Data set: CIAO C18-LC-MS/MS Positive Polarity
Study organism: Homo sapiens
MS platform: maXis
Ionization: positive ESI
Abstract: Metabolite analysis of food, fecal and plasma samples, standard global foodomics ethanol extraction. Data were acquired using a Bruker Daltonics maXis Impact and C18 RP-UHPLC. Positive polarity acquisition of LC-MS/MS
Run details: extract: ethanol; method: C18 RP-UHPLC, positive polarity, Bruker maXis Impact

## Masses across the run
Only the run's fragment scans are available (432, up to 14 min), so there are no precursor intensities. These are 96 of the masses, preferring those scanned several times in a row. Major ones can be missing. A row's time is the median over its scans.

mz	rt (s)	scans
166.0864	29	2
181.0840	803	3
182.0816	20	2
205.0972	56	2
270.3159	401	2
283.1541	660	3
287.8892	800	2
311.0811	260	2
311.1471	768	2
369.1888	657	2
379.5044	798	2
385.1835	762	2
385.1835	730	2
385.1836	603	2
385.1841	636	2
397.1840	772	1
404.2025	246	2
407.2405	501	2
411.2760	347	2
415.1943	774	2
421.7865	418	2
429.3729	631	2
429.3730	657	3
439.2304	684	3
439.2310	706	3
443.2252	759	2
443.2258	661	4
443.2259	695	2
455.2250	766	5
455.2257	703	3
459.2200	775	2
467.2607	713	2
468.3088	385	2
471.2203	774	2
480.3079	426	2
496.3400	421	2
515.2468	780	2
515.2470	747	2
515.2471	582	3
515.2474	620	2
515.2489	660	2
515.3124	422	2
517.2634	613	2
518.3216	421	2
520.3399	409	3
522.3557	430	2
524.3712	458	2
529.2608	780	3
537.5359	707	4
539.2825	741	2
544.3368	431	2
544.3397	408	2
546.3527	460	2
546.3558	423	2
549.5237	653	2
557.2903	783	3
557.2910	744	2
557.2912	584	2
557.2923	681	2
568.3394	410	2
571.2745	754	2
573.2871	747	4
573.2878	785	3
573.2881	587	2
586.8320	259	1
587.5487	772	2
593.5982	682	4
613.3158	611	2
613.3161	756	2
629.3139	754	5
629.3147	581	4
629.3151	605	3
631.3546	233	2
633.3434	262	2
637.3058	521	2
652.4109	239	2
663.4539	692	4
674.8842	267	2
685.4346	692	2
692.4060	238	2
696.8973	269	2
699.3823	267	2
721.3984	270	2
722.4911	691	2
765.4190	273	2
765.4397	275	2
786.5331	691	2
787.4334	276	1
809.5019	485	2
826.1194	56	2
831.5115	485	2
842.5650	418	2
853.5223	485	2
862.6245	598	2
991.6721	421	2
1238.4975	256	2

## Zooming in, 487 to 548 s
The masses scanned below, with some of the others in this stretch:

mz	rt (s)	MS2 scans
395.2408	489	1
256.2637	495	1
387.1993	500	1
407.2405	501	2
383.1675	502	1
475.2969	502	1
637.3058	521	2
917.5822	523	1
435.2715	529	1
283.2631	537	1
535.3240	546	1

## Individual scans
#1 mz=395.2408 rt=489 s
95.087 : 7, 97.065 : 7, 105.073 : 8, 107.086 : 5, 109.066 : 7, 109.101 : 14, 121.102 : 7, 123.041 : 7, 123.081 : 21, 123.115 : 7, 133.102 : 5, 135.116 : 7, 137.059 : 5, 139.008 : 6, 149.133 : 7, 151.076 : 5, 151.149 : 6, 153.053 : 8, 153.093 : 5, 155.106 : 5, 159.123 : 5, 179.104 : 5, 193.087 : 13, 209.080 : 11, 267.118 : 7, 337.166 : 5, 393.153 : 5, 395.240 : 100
Tentative composition C20H36NaO6+.
Fragment ions:
- 95.087 C7H11+
- 97.065 C6H9O+
- 107.086 C8H11+
- 109.066 C7H9O+
- 109.101 C8H13+
- 121.102 C9H13+
- 133.102 C10H13+
- 149.133 C11H17+
- 151.076 C9H11O2+
- 151.149 C11H19+
- 153.053 C6H10NaO3+
- 155.106 C9H15O2+
- 193.087 C11H13O3+
- 395.240 C20H36NaO6+ precursor

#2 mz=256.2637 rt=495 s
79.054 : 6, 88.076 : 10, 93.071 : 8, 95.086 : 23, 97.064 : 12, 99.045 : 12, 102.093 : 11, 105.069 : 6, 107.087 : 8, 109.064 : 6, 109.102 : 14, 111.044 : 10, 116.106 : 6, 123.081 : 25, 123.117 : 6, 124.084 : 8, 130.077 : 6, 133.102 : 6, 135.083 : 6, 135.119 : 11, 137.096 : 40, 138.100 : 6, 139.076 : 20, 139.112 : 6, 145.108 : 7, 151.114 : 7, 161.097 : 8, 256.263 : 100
Tentative composition C16H34NO+. This scan alone may not settle the call.

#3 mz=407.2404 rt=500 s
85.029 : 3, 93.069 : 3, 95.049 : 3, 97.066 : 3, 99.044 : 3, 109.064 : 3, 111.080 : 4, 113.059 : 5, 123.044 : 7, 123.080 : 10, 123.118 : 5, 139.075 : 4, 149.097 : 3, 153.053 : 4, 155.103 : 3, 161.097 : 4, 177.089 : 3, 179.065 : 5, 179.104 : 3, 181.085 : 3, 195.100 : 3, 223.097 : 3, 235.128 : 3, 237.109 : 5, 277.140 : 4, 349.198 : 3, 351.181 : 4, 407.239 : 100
Tentative composition C21H36NaO6+.
Fragment ions:
- 85.029 C4H5O2+
- 95.049 C6H7O+
- 97.066 C6H9O+
- 99.044 C5H7O2+
- 111.080 C7H11O+
- 123.118 C9H15+
- 139.075 C8H11O2+
- 149.097 C10H13O+
- 153.053 C6H10NaO3+
- 161.097 C11H13O+
- 177.089 C9H14NaO2+
- 179.104 C9H16NaO2+
- 223.097 C12H15O4+
- 349.198 C18H30NaO5+ (C3H6O lost)
- 407.239 C21H36NaO6+ precursor

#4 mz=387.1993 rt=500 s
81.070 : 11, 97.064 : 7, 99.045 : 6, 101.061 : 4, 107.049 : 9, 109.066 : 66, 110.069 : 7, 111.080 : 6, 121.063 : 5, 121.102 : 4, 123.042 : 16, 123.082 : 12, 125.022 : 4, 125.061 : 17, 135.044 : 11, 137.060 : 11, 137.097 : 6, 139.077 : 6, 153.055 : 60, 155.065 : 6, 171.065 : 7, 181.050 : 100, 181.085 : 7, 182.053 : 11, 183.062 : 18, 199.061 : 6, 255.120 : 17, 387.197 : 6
Low-mass fragments fit 153.055 C8H9O3+, 137.097 C9H13O+, 109.066 C7H9O+, 107.049 C7H7O+, 99.045 C5H7O2+, 81.070 C6H9+. No formula scored well. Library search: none.

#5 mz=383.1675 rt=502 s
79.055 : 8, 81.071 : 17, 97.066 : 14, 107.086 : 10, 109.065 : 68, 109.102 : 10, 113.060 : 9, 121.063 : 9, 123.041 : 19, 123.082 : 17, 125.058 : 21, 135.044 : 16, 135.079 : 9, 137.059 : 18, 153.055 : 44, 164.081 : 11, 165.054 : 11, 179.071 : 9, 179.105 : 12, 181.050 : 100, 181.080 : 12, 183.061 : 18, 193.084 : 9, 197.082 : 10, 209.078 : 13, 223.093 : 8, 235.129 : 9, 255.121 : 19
Low-mass fragments fit 153.055 C8H9O3+, 113.060 C6H9O2+, 109.102 C8H13+, 109.065 C7H9O+, 107.086 C8H11+, 79.055 C6H7+. No formula scored well. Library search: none.

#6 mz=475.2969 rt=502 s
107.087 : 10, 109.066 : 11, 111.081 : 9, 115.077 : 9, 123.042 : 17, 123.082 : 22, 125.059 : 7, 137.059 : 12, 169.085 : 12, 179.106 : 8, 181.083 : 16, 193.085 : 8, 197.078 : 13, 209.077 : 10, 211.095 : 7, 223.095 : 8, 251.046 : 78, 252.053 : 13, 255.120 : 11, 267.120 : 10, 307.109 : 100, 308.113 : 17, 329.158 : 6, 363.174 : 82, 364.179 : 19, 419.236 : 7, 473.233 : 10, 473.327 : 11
C28H44O4P+; most likely C28H43O4P as [M+H]+. No structure assigned.

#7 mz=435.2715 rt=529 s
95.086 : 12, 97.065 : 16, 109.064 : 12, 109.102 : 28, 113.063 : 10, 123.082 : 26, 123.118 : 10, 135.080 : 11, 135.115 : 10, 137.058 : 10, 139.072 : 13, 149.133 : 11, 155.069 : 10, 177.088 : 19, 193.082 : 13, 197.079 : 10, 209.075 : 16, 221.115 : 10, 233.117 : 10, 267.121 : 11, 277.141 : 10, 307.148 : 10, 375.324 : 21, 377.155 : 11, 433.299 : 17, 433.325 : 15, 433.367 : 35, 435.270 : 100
Low-mass fragments fit 149.133 C11H17+, 109.102 C8H13+, 97.065 C6H9O+, 95.086 C7H11+. No formula scored well. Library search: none.

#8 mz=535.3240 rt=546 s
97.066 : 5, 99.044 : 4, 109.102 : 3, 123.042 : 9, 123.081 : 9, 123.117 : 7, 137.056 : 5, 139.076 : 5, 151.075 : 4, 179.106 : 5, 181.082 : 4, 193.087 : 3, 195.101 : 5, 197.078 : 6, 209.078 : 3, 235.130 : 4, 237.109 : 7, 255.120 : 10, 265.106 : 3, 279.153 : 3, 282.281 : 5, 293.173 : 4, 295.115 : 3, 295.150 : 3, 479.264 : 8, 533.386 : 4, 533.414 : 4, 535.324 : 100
C28H48NaO8+; most likely C28H48O8 as [M+Na]+. No structure assigned. This ion alone may not settle the call.
Fragment ions:
- 97.066 C6H9O+
- 99.044 C5H7O2+
- 109.102 C8H13+
- 123.117 C9H15+
- 139.076 C8H11O2+
- 151.075 C9H11O2+
- 179.106 C9H16NaO2+
- 193.087 C11H13O3+
- 235.130 C12H20NaO3+
- 265.106 C12H18NaO5+
- 293.173 C15H26NaO4+
- 479.264 C24H40NaO8+ (C4H8 lost)
- 535.324 C28H48NaO8+ precursor

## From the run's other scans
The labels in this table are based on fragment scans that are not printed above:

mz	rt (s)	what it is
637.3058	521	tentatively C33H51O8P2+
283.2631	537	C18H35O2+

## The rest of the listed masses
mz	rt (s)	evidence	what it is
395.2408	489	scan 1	tentatively C20H36NaO6+
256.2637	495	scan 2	tentatively C16H34NO+
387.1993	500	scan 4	not assigned
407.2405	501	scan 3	tentatively C21H36NaO6+
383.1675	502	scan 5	not assigned
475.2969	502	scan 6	probably C28H43O4P [M+H]+
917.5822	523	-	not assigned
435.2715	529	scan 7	not assigned
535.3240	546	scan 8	probably C28H48O8 [M+Na]+